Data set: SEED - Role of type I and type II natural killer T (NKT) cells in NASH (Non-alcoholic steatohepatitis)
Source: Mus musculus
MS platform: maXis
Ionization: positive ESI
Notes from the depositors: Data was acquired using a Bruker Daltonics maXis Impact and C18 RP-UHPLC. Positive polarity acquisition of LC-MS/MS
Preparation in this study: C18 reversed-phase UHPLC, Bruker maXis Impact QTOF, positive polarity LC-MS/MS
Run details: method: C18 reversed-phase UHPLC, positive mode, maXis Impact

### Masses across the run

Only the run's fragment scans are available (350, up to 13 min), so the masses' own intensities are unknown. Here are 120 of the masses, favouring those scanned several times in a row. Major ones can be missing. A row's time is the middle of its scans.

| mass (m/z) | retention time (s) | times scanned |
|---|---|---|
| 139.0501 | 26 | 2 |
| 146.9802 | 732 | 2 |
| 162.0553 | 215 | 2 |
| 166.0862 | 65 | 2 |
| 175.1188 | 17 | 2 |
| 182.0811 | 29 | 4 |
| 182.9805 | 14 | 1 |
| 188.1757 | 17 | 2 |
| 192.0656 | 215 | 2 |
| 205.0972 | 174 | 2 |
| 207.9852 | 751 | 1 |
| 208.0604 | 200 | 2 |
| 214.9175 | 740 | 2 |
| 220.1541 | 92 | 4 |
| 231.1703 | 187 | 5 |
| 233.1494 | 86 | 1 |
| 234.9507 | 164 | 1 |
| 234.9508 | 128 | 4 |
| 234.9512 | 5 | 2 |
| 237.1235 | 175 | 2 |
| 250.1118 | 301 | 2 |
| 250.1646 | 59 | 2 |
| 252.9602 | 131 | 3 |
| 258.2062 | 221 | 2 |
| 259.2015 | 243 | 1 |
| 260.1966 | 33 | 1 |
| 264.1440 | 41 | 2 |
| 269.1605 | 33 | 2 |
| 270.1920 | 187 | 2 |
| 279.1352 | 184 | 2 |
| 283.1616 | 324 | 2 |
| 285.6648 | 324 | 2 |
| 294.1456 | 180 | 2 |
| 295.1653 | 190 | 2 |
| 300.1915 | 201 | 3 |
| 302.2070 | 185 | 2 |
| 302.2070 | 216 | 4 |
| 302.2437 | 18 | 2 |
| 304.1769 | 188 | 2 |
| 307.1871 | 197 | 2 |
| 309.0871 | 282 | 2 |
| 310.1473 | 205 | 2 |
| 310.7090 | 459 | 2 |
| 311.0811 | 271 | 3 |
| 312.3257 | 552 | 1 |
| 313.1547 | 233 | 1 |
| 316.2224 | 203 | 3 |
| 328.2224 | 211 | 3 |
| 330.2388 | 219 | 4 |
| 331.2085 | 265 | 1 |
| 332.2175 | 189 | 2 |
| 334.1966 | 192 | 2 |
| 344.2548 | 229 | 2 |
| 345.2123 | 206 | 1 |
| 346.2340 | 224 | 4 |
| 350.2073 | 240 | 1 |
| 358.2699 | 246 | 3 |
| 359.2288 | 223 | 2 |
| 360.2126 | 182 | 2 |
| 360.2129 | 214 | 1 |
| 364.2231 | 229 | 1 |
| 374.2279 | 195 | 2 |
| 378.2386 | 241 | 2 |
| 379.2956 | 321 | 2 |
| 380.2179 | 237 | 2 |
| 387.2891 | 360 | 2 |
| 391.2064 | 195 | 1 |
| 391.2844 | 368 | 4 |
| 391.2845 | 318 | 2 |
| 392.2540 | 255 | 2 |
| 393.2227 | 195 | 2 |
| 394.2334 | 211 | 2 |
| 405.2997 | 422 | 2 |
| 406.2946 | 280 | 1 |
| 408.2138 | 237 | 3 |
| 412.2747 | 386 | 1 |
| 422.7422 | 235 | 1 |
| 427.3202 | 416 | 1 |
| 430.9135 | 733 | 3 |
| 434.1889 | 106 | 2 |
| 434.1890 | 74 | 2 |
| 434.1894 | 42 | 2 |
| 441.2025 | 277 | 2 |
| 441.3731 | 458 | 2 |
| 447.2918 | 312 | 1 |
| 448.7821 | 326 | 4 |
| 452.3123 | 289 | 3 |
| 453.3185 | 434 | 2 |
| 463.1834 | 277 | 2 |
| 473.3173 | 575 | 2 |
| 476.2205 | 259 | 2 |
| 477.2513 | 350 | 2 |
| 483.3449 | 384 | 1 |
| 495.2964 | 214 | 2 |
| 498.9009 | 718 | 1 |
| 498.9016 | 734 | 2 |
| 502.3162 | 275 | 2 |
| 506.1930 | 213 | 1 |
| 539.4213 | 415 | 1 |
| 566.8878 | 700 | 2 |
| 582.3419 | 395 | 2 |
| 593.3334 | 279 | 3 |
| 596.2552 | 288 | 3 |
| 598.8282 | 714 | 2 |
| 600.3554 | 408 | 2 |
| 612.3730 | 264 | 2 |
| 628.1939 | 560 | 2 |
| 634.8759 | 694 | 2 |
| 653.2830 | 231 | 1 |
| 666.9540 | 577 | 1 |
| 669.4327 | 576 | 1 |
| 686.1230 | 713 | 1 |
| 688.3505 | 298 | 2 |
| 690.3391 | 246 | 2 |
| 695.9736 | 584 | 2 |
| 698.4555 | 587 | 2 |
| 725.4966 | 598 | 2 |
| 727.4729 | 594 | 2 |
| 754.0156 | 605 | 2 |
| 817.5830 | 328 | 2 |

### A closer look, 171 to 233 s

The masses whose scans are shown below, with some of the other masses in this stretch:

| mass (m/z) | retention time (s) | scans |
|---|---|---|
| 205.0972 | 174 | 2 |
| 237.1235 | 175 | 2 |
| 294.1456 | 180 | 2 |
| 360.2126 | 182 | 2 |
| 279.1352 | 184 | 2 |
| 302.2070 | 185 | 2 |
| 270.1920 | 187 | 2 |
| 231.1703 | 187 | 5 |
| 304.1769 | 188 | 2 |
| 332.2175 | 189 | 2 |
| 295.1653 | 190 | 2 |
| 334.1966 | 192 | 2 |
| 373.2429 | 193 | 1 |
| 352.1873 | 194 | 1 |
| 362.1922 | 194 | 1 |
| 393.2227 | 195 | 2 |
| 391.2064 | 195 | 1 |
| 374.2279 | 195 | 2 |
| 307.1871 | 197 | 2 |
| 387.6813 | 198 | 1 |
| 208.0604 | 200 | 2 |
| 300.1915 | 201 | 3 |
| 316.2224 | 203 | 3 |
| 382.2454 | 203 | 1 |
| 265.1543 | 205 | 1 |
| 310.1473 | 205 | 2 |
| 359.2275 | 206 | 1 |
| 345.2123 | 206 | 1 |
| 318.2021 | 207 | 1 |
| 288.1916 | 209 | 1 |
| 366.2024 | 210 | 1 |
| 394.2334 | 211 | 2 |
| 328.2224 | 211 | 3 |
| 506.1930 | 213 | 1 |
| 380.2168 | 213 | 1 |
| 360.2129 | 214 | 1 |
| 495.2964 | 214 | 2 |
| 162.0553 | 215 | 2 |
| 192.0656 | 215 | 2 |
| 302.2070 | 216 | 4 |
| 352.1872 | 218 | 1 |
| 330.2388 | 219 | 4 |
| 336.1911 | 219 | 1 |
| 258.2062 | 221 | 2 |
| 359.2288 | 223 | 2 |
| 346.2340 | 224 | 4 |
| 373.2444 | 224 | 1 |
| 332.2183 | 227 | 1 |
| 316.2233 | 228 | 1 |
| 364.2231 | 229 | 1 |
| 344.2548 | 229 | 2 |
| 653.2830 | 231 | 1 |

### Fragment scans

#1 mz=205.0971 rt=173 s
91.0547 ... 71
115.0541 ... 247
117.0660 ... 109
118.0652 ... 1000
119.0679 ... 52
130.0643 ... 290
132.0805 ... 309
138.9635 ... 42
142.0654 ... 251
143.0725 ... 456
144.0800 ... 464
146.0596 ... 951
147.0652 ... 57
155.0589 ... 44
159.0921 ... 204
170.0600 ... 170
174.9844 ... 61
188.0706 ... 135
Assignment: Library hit: Tryptophan; C11H12N2O2; [M+H]+; c12ccccc1[nH]cc2CC(N)C(=O)O.
Peak formulas, by exact mass: 91.0547 = C7H7+; 115.0541 = C9H7+; 117.0660 = C4H9N2O2+; 118.0652 = C8H8N+; 130.0643 = C9H8N+ indolylmethyl (quinolinium); 132.0805 = C9H10N+; 142.0654 = C10H8N+; 143.0725 = C10H9N+•; 144.0800 = C10H10N+; 146.0596 = C9H8NO+; 159.0921 = C10H11N2+ tryptophan immonium; 170.0600 = C11H8NO+; 188.0706 = C11H10NO2+

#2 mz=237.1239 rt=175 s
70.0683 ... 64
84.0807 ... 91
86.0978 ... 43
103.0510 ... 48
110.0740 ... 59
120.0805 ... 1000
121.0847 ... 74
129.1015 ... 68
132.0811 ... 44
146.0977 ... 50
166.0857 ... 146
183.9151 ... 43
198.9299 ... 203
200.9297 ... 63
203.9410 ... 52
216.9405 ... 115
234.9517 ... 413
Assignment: Ion C12H17N2O3+, likely [M+H]+ of C12H16N2O3; structure open. Class: Carboxylic acids and derivatives.
Peak formulas, by exact mass: 84.0807 = C5H10N+; 103.0510 = C3H7N2O2+; 129.1015 = C6H13N2O+; 132.0811 = C9H10N+; 166.0857 = C9H12NO2+

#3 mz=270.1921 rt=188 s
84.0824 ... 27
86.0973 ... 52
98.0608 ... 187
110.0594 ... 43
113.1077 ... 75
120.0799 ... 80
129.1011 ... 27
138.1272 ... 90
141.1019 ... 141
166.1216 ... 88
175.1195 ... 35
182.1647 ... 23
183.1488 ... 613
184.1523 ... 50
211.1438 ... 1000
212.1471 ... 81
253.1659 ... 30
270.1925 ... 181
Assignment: Ion C12H24N5O2+, likely [M+H]+ of C12H23N5O2; structure open. Class: Carboxylic acids and derivatives.
Peak formulas, by exact mass: 86.0973 = C5H12N+; 98.0608 = C5H8NO+; 110.0594 = C6H8NO+; 113.1077 = C6H13N2+; 138.1272 = C9H16N+; 141.1019 = C7H13N2O+; 183.1488 = C10H19N2O+; 211.1438 = C11H19N2O2+; 270.1925 = precursor
Structure candidates for C12H23N5O2 [M+H]+, most likely first: cyclo(L-Leu-Arg), CC(C)CC1NC(=O)C(CCCNC(=N)N)NC1=O 0.44; CCC(C)C1NC(=O)C(CCCNC(=N)N)NC1=O (in silico) 0.07; not listed 0.49

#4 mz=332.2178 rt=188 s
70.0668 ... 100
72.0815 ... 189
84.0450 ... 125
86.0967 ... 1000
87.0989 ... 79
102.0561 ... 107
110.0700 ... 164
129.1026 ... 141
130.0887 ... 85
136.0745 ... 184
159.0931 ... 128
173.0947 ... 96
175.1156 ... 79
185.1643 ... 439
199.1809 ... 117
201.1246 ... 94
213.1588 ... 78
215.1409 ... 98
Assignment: Ion C15H30N3O5+, likely [M+H]+ of C15H29N3O5; structure open.
Peak formulas, by exact mass: 72.0815 = C4H10N+; 84.0450 = C4H6NO+; 86.0967 = C5H12N+; 129.1026 = C6H13N2O+; 185.1643 = C10H21N2O+; 199.1809 = C11H23N2O+

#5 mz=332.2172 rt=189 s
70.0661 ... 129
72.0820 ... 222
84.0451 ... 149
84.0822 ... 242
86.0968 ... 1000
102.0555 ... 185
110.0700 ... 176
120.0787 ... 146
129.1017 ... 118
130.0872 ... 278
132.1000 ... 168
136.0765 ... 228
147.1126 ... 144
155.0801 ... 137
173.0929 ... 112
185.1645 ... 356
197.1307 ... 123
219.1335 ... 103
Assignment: Ion C15H30N3O5+, likely [M+H]+ of C15H29N3O5; structure open.
Peak formulas, by exact mass: 70.0661 = C4H8N+; 84.0451 = C4H6NO+; 86.0968 = C5H12N+; 102.0555 = C4H8NO2+; 129.1017 = C6H13N2O+; 130.0872 = C6H12NO2+; 136.0765 = C8H10NO+; 147.1126 = C6H15N2O2+; 173.0929 = C7H13N2O3+; 185.1645 = C10H21N2O+; 219.1335 = C9H19N2O4+

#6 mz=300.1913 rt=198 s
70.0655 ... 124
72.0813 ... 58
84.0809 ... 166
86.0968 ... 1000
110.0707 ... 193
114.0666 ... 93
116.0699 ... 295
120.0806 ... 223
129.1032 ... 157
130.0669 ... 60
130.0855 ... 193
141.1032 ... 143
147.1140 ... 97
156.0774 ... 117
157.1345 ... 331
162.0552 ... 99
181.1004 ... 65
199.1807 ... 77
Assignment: Ion C14H26N3O4+, likely [M+H]+ of C14H25N3O4; structure open.
Peak formulas, by exact mass: 70.0655 = C4H8N+; 72.0813 = C4H10N+; 84.0809 = C5H10N+; 86.0968 = C5H12N+; 110.0707 = C5H8N3+; 114.0666 = C4H8N3O+; 116.0699 = C5H10NO2+; 129.1032 = C6H13N2O+; 130.0855 = C6H12NO2+; 141.1032 = C7H13N2O+; 156.0774 = C6H10N3O2+; 157.1345 = C8H17N2O+; 162.0552 = C9H8NO2+; 199.1807 = C11H23N2O+
Structure candidates for C14H25N3O4 [M+H]+, most likely first: Leu-Ala-Pro, CC(C)CC(N)C(=O)NC(C)C(=O)N1CCCC1C(=O)O 0.08; Ala-Ile-Pro, CCC(C)C(NC(=O)C(C)N)C(=O)N1CCCC1C(=O)O 0.03; not listed 0.89

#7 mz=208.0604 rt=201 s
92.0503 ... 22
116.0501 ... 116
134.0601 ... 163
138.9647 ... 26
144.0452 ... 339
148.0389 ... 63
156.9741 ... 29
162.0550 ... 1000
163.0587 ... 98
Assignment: Ion C10H10NO4+, likely [M+H]+ of C10H9NO4; structure open. Class: Indoles and derivatives.
Peak formulas, by exact mass: 116.0501 = C8H6N+; 134.0601 = C8H8NO+; 144.0452 = C9H6NO+; 148.0389 = C8H6NO2+; 162.0550 = C9H8NO2+
Structure candidates for C10H9NO4 [M+H]+, most likely first: 2-(7-hydroxy-2-oxo-1,3-dihydroindol-3-yl)acetic acid, O=C(O)CC1C(=O)Nc2c(O)cccc21 0.14; 2-(6-hydroxy-2-oxo-1,3-dihydroindol-3-yl)acetic acid, O=C(O)CC1C(=O)Nc2cc(O)ccc21 0.05; 2-(5-hydroxy-2-oxo-1,3-dihydroindol-3-yl)acetic acid, O=C(O)CC1C(=O)Nc2ccc(O)cc21 (in silico) 0.03; not listed 0.78

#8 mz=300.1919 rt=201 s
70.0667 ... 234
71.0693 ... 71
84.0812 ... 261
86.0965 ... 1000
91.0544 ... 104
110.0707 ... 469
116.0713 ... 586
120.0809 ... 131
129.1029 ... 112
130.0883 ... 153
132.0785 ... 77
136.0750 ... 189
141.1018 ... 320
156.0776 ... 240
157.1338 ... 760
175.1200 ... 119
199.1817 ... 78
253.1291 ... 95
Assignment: Ion C14H26N3O4+, likely [M+H]+ of C14H25N3O4; structure open.
Peak formulas, by exact mass: 84.0812 = C5H10N+; 86.0965 = C5H12N+; 91.0544 = C7H7+; 110.0707 = C5H8N3+; 116.0713 = C5H10NO2+; 129.1029 = C6H13N2O+; 136.0750 = C8H10NO+; 141.1018 = C7H13N2O+; 156.0776 = C6H10N3O2+; 157.1338 = C8H17N2O+

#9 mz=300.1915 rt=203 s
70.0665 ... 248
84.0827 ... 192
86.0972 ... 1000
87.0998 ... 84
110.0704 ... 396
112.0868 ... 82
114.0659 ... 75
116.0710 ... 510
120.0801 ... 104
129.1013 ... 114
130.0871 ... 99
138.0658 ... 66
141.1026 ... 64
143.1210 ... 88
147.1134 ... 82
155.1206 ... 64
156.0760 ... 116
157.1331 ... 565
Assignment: Ion C14H26N3O4+, likely [M+H]+ of C14H25N3O4; structure open.
Peak formulas, by exact mass: 86.0972 = C5H12N+; 110.0704 = C5H8N3+; 112.0868 = C5H10N3+; 114.0659 = C4H8N3O+; 116.0710 = C5H10NO2+; 129.1013 = C6H13N2O+; 130.0871 = C6H12NO2+; 138.0658 = C6H8N3O+; 141.1026 = C7H13N2O+; 147.1134 = C6H15N2O2+; 156.0760 = C6H10N3O2+; 157.1331 = C8H17N2O+
Structure candidates for C14H25N3O4 [M+H]+, most likely first: Leu-Ala-Pro, CC(C)CC(N)C(=O)NC(C)C(=O)N1CCCC1C(=O)O 0.08; Ala-Ile-Pro, CCC(C)C(NC(=O)C(C)N)C(=O)N1CCCC1C(=O)O 0.03; not listed 0.89

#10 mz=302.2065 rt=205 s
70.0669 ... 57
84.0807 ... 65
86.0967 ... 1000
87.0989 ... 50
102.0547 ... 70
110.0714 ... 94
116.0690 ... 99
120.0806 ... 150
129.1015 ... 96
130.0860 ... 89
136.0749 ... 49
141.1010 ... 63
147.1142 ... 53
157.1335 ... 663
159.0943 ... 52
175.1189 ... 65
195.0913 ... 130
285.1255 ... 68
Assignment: Ion C14H28N3O4+, likely [M+H]+ of C14H27N3O4; structure open.
Peak formulas, by exact mass: 84.0807 = C5H10N+; 86.0967 = C5H12N+; 102.0547 = C4H8NO2+; 110.0714 = C5H8N3+; 129.1015 = C6H13N2O+; 130.0860 = C6H12NO2+; 136.0749 = C8H10NO+; 157.1335 = C8H17N2O+
Structure candidates for C14H27N3O4 [M+H]+, most likely first: Ala-Leu-Val, CC(C)CC(NC(=O)C(C)N)C(=O)NC(C(=O)O)C(C)C 0.12; Ala-Ile-Val, CCC(C)C(NC(=O)C(C)N)C(=O)NC(C(=O)O)C(C)C 0.11; Leu-Ala-Val, CC(C)CC(N)C(=O)NC(C)C(=O)NC(C(=O)O)C(C)C 0.03; not listed 0.74

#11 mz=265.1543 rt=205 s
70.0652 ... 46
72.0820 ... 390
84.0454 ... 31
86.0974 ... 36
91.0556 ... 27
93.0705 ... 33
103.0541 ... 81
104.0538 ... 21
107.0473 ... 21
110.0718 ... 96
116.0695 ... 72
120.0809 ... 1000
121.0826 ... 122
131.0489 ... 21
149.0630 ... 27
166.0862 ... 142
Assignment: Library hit: Valylphenylalanine; C14H20N2O3; [M+H]+; C(c1ccccc1)C(NC(=O)C(N)C(C)C)C(=O)O. No standard was run, so an isomer is possible. Belongs to Organic acids and derivatives / Carboxylic acids and derivatives.
Peak formulas, by exact mass: 93.0705 = C7H9+; 103.0541 = C8H7+; 131.0489 = C9H7O+; 166.0862 = C9H12NO2+

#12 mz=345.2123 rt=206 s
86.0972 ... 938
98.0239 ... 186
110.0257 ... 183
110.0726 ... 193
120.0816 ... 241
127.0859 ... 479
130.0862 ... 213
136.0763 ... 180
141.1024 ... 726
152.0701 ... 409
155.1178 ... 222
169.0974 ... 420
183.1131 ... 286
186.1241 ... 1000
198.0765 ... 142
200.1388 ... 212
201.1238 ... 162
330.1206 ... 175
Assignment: Ion C15H29N4O5+, likely [M+H]+ of C15H28N4O5; structure open.
Peak formulas, by exact mass: 86.0972 = C5H12N+; 98.0239 = C4H4NO2+; 127.0859 = C6H11N2O+; 130.0862 = C6H12NO2+; 136.0763 = C8H10NO+; 141.1024 = C7H13N2O+; 152.0701 = C8H10NO2+; 155.1178 = C8H15N2O+; 169.0974 = C8H13N2O2+; 183.1131 = C9H15N2O2+; 186.1241 = C8H16N3O2+; 198.0765 = C9H12NO4+; 200.1388 = C9H18N3O2+; 201.1238 = C9H17N2O3+
Structure candidates for C15H28N4O5 [M+H]+, most likely first: Asn-Val-Leu, CC(C)CC(NC(=O)C(NC(=O)C(N)CC(N)=O)C(C)C)C(=O)O 0.19; Asn-Val-Ile, CCC(C)C(NC(=O)C(NC(=O)C(N)CC(N)=O)C(C)C)C(=O)O 0.05; not listed 0.76

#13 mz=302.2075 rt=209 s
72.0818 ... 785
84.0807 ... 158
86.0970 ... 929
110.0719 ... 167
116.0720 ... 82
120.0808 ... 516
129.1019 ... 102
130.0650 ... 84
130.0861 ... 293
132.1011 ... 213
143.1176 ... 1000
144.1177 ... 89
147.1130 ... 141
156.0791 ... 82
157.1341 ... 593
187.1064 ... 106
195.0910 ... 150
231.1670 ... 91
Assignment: Ion C14H28N3O4+, likely [M+H]+ of C14H27N3O4; structure open.
Peak formulas, by exact mass: 72.0818 = C4H10N+; 84.0807 = C5H10N+; 86.0970 = C5H12N+; 110.0719 = C5H8N3+; 129.1019 = C6H13N2O+; 130.0650 = C9H8N+; 130.0861 = C6H12NO2+; 132.1011 = C6H14NO2+; 143.1176 = C7H15N2O+; 147.1130 = C6H15N2O2+; 157.1341 = C8H17N2O+
Structure candidates for C14H27N3O4 [M+H]+, most likely first: Ala-Val-Ile, CCC(C)C(NC(=O)C(NC(=O)C(C)N)C(C)C)C(=O)O 0.16; Ala-Val-Leu, CC(C)CC(NC(=O)C(NC(=O)C(C)N)C(C)C)C(=O)O 0.12; not listed 0.72

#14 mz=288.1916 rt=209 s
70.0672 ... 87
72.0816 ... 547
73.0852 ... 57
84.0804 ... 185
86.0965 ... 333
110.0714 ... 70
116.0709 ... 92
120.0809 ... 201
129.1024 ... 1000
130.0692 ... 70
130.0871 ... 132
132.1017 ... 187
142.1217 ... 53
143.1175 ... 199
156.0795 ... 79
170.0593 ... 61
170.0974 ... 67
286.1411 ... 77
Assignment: Ion C13H26N3O4+, likely [M+H]+ of C13H25N3O4; structure open.
Peak formulas, by exact mass: 72.0816 = C4H10N+; 84.0804 = C5H10N+; 86.0965 = C5H12N+; 110.0714 = C5H8N3+; 116.0709 = C5H10NO2+; 129.1024 = C6H13N2O+; 130.0871 = C6H12NO2+; 132.1017 = C6H14NO2+; 142.1217 = C8H16NO+; 143.1175 = C7H15N2O+; 170.0974 = C12H12N+

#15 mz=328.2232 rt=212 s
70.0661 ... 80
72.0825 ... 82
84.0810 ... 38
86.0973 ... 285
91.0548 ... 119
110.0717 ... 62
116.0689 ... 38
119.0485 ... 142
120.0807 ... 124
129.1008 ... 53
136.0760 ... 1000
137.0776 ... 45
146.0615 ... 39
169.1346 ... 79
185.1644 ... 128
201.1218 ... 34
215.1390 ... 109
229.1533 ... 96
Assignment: Ion C16H30N3O4+, likely [M+H]+ of C16H29N3O4; structure open.
Peak formulas, by exact mass: 86.0973 = C5H12N+; 91.0548 = C7H7+; 110.0717 = C5H8N3+; 119.0485 = C8H7O+; 136.0760 = C8H10NO+; 185.1644 = C10H21N2O+; 215.1390 = C10H19N2O3+

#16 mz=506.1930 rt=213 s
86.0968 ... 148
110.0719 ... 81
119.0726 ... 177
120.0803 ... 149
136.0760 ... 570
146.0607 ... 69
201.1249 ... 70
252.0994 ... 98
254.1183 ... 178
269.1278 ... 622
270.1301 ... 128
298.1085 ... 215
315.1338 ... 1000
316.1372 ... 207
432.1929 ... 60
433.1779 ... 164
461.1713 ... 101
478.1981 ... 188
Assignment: Ion C27H28N3O7+, likely [M+H]+ of C27H27N3O7; structure open. Class: Carboxylic acids and derivatives.
Peak formulas, by exact mass: 86.0968 = C5H12N+; 110.0719 = C5H8N3+; 119.0726 = C8H9N+•; 136.0760 = C8H10NO+; 146.0607 = C9H8NO+; 254.1183 = C16H16NO2+; 269.1278 = C16H17N2O2+; 315.1338 = C17H19N2O4+; 461.1713 = C26H25N2O6+; 478.1981 = C26H28N3O6+
Structure candidates for C27H27N3O7 [M+H]+, most likely first: NC1Cc2ccc(O)c(c2)Oc2ccc(cc2)CC(C(=O)O)NC(=O)C(Cc2ccc(O)cc2)NC1=O (in silico) 0.14; NC1Cc2ccc(cc2)Oc2cc(ccc2O)CC(C(=O)O)N=C(O)C(Cc2ccc(O)cc2)N=C1O (in silico) 0.03; not listed 0.83

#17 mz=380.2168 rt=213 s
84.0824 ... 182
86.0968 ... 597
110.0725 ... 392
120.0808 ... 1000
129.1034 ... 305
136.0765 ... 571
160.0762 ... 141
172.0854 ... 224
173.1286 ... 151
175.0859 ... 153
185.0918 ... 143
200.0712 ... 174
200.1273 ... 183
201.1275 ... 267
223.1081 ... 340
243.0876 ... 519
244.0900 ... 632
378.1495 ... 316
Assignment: Ion C19H30N3O5+, likely [M+H]+ of C19H29N3O5; structure open.
Peak formulas, by exact mass: 86.0968 = C5H12N+; 136.0765 = C8H10NO+; 160.0762 = C10H10NO+; 173.1286 = C8H17N2O2+; 175.0859 = C10H11N2O+; 185.0918 = C8H13N2O3+; 200.0712 = C12H10NO2+; 200.1273 = C10H18NO3+; 201.1275 = C14H17O+; 223.1081 = C11H15N2O3+

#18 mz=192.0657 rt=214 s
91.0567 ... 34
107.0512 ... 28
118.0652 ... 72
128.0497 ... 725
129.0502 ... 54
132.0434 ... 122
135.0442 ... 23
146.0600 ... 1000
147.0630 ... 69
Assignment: Putatively (2-oxo-2,3-dihydro-1H-indol-3-yl)acetic acid (C10H9NO3, [M+H]+): O=C1Nc2ccccc2C1CC(=O)O The isomer 2-oxo-1,2,3,4-tetrahydroquinoline-4-carboxylic acid (O=C1CC(C(=O)O)c2ccccc2N1) fits about as well. Class: Indoles and derivatives.
Peak formulas, by exact mass: 118.0652 = C8H8N+; 128.0497 = C9H6N+; 132.0434 = C8H6NO+; 146.0600 = C9H8NO+

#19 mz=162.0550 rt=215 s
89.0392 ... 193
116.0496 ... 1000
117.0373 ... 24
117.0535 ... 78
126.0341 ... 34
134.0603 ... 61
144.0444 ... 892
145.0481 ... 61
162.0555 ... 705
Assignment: Ion C9H8NO2+, likely [M+H]+ of C9H7NO2; structure open.
Peak formulas, by exact mass: 89.0392 = C7H5+; 116.0496 = C8H6N+; 134.0603 = C8H8NO+; 144.0444 = C9H6NO+; 162.0555 = precursor
Structure candidates for C9H7NO2 [M+H]+, most likely first: 2,4-Quinolinediol, Oc1cc(O)c2ccccc2n1 0.21; 2,8-Quinolinediol, O=c1ccc2cccc(O)c2[nH]1 0.06; quinoline-2,6-diol, Oc1ccc2nc(O)ccc2c1 0.04; 7-hydroxy-1H-quinolin-2-one, O=c1ccc2ccc(O)cc2[nH]1 0.04; not listed 0.65

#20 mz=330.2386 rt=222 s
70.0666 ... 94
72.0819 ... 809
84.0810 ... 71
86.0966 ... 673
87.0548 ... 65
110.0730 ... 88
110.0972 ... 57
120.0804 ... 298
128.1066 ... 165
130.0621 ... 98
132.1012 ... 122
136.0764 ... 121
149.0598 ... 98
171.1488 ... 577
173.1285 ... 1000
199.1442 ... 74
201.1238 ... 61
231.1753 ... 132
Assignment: Ion C16H32N3O4+, likely [M+H]+ of C16H31N3O4; structure open.
Peak formulas, by exact mass: 84.0810 = C5H10N+; 86.0966 = C5H12N+; 87.0548 = C3H7N2O+; 110.0972 = C7H12N+; 128.1066 = C7H14NO+; 132.1012 = C6H14NO2+; 136.0764 = C8H10NO+; 149.0598 = C9H9O2+; 171.1488 = C9H19N2O+; 173.1285 = C8H17N2O2+; 199.1442 = C10H19N2O2+; 201.1238 = C9H17N2O3+

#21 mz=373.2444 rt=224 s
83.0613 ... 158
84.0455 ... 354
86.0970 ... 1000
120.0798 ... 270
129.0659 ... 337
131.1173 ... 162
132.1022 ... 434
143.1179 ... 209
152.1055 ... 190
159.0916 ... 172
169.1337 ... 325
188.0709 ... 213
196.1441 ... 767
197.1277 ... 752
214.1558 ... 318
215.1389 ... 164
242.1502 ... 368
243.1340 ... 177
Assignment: Ion C17H33N4O5+, likely [M+H]+ of C17H32N4O5; structure open.
Peak formulas, by exact mass: 83.0613 = C4H7N2+; 86.0970 = C5H12N+; 129.0659 = C5H9N2O2+; 131.1173 = C6H15N2O+; 132.1022 = C6H14NO2+; 143.1179 = C7H15N2O+; 152.1055 = C7H12N4+•; 159.0916 = C10H11N2+; 169.1337 = C9H17N2O+; 188.0709 = C11H10NO2+; 196.1441 = C10H18N3O+; 197.1277 = C10H17N2O2+; 214.1558 = C10H20N3O2+; 215.1389 = C10H19N2O3+; 242.1502 = C11H20N3O3+; 243.1340 = C11H19N2O4+
Structure candidates for C17H32N4O5 [M+H]+, most likely first: Gln-Leu-Leu, CC(C)CC(NC(=O)C(CC(C)C)NC(=O)C(N)CCC(N)=O)C(=O)O 0.06; Gln-Ile-Leu, CCC(C)C(NC(=O)C(N)CCC(N)=O)C(=O)NC(CC(C)C)C(=O)O 0.04; Gln-Leu-Ile, CCC(C)C(NC(=O)C(CC(C)C)NC(=O)C(N)CCC(N)=O)C(=O)O 0.03; not listed 0.87

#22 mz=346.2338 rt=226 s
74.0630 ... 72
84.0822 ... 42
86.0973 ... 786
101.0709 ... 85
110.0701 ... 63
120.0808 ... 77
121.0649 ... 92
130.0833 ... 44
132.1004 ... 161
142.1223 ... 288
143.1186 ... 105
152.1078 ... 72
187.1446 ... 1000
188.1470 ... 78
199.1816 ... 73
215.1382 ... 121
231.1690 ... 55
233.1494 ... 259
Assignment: Ion C16H32N3O5+, likely [M+H]+ of C16H31N3O5; structure open.
Peak formulas, by exact mass: 86.0973 = C5H12N+; 101.0709 = C4H9N2O+; 121.0649 = C8H9O+; 142.1223 = C8H16NO+; 143.1186 = C7H15N2O+; 152.1078 = C9H14NO+; 187.1446 = C9H19N2O2+; 215.1382 = C10H19N2O3+; 233.1494 = C10H21N2O4+

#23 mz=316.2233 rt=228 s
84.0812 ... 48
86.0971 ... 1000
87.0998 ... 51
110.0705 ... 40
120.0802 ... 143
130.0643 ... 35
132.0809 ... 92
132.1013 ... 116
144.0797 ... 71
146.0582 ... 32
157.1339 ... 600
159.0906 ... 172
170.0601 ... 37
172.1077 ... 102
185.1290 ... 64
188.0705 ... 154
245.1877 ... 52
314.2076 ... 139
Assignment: Ion C15H30N3O4+, likely [M+H]+ of C15H29N3O4; structure open.
Peak formulas, by exact mass: 84.0812 = C5H10N+; 86.0971 = C5H12N+; 110.0705 = C5H8N3+; 132.0809 = C9H10N+; 132.1013 = C6H14NO2+; 157.1339 = C8H17N2O+; 172.1077 = C7H14N3O2+; 185.1290 = C9H17N2O2+
Structure candidates for C15H29N3O4 [M+H]+, most likely first: Leu-Ala-Leu, CC(C)CC(N)C(=O)NC(C)C(=O)NC(CC(C)C)C(=O)O 0.13; Leu-Ala-Ile, CCC(C)C(NC(=O)C(C)NC(=O)C(N)CC(C)C)C(=O)O 0.04; Ile-Ala-Leu, CCC(C)C(N)C(=O)NC(C)C(=O)NC(CC(C)C)C(=O)O 0.04; Ile-Ala-Ile, CCC(C)C(N)C(=O)NC(C)C(=O)NC(C(=O)O)C(C)CC 0.03; not listed 0.76

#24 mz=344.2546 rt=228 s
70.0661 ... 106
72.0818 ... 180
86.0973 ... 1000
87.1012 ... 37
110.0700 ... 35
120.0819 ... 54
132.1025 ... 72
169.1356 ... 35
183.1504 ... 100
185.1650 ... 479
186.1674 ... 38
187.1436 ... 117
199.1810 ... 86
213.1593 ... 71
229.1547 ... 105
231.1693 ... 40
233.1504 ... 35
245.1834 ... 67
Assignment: Ion C17H34N3O4+, likely [M+H]+ of C17H33N3O4; structure open. A better scan would help confirm this.
Peak formulas, by exact mass: 70.0661 = C4H8N+; 72.0818 = C4H10N+; 86.0973 = C5H12N+; 132.1025 = C6H14NO2+; 185.1650 = C10H21N2O+; 187.1436 = C9H19N2O2+; 199.1810 = C11H23N2O+; 213.1593 = C11H21N2O2+; 229.1547 = C11H21N2O3+

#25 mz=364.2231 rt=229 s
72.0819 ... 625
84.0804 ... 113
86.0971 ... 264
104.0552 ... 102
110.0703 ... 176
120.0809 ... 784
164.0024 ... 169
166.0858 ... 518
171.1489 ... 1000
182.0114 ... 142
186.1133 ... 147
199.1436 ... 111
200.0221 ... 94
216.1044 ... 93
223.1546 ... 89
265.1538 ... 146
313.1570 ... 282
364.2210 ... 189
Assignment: Ion C19H30N3O4+, likely [M+H]+ of C19H29N3O4; structure open. Class: Polypeptides.
Peak formulas, by exact mass: 84.0804 = C5H10N+; 86.0971 = C5H12N+; 110.0703 = C5H8N3+; 166.0858 = C9H12NO2+; 171.1489 = C9H19N2O+; 186.1133 = C9H16NO3+; 199.1436 = C10H19N2O2+; 265.1538 = C14H21N2O3+
Structure candidates for C19H29N3O4 [M+H]+, most likely first: Val-Val-Phe, CC(C)C(N)C(=O)NC(C(=O)NC(Cc1ccccc1)C(=O)O)C(C)C 0.29; not listed 0.71

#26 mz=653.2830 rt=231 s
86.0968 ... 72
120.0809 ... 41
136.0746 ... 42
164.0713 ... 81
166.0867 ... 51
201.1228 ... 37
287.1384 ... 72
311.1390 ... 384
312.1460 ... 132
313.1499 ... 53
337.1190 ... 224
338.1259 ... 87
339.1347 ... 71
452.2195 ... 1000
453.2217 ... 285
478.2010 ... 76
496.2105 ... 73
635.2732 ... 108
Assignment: Ion C31H38FN8O7+; neutral C31H37FN8O7, RDBE 17; structure open.
Peak formulas, by exact mass: 86.0968 = C5H12N+; 311.1390 = C18H19N2O3+; 496.2105 = C24H27FN7O4+; 635.2732 = C31H36FN8O6+

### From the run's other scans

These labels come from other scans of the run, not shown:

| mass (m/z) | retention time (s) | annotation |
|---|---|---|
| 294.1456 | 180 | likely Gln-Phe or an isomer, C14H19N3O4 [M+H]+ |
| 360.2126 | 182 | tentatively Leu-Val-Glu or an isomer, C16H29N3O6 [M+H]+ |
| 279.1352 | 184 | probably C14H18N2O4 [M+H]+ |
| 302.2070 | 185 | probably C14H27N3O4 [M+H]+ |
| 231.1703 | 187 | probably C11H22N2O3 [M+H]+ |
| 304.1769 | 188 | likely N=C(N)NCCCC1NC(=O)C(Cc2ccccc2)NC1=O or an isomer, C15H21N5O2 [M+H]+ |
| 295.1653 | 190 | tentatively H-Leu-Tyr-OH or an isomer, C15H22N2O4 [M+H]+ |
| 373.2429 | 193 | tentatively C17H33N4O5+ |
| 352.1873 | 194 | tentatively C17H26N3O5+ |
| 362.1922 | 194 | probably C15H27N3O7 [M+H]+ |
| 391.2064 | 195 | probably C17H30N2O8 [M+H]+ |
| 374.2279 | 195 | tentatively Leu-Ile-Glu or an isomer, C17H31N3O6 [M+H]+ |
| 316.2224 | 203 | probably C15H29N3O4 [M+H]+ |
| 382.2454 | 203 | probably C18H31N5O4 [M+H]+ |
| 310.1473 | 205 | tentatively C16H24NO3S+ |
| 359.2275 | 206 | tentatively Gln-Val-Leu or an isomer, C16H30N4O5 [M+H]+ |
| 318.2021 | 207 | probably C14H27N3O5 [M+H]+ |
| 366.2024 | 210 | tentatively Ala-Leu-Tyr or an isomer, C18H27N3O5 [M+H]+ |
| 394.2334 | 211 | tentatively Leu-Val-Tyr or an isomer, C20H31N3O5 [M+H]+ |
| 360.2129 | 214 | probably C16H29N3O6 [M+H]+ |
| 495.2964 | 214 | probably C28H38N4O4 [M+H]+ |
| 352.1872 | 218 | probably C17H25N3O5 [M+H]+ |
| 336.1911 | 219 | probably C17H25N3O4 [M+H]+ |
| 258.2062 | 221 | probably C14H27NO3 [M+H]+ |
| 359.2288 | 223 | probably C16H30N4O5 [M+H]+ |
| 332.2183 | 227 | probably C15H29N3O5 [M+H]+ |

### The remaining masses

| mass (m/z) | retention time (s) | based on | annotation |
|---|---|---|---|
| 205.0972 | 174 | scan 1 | putatively Tryptophan, C11H12N2O2 [M+H]+ |
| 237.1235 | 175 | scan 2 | probably C12H16N2O3 [M+H]+ |
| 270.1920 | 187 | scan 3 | probably C12H23N5O2 [M+H]+ |
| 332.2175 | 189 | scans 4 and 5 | probably C15H29N3O5 [M+H]+ |
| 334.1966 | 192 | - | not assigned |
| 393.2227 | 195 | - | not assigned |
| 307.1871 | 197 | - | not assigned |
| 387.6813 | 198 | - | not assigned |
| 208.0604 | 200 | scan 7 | probably C10H9NO4 [M+H]+ |
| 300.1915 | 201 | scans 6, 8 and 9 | probably C14H25N3O4 [M+H]+ |
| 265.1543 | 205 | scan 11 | putatively Valylphenylalanine, C14H20N2O3 [M+H]+ |
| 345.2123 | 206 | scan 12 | probably C15H28N4O5 [M+H]+ |
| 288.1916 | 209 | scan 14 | probably C13H25N3O4 [M+H]+ |
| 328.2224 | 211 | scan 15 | probably C16H29N3O4 [M+H]+ |
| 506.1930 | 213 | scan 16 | probably C27H27N3O7 [M+H]+ |
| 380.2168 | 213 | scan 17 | probably C19H29N3O5 [M+H]+ |
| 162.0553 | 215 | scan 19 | probably C9H7NO2 [M+H]+ |
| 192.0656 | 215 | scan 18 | putatively (2-oxo-2,3-dihydro-1H-indol-3-yl)acetic acid or an isomer, C10H9NO3 [M+H]+ |
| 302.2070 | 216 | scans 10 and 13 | probably C14H27N3O4 [M+H]+ |
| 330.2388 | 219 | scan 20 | probably C16H31N3O4 [M+H]+ |
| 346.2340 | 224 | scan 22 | probably C16H31N3O5 [M+H]+ |
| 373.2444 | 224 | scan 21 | probably C17H32N4O5 [M+H]+ |
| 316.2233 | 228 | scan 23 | probably C15H29N3O4 [M+H]+ |
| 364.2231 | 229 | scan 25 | probably C19H29N3O4 [M+H]+ |
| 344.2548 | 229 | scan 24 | probably C17H33N3O4 [M+H]+ |
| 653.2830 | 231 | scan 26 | C31H38FN8O7+ |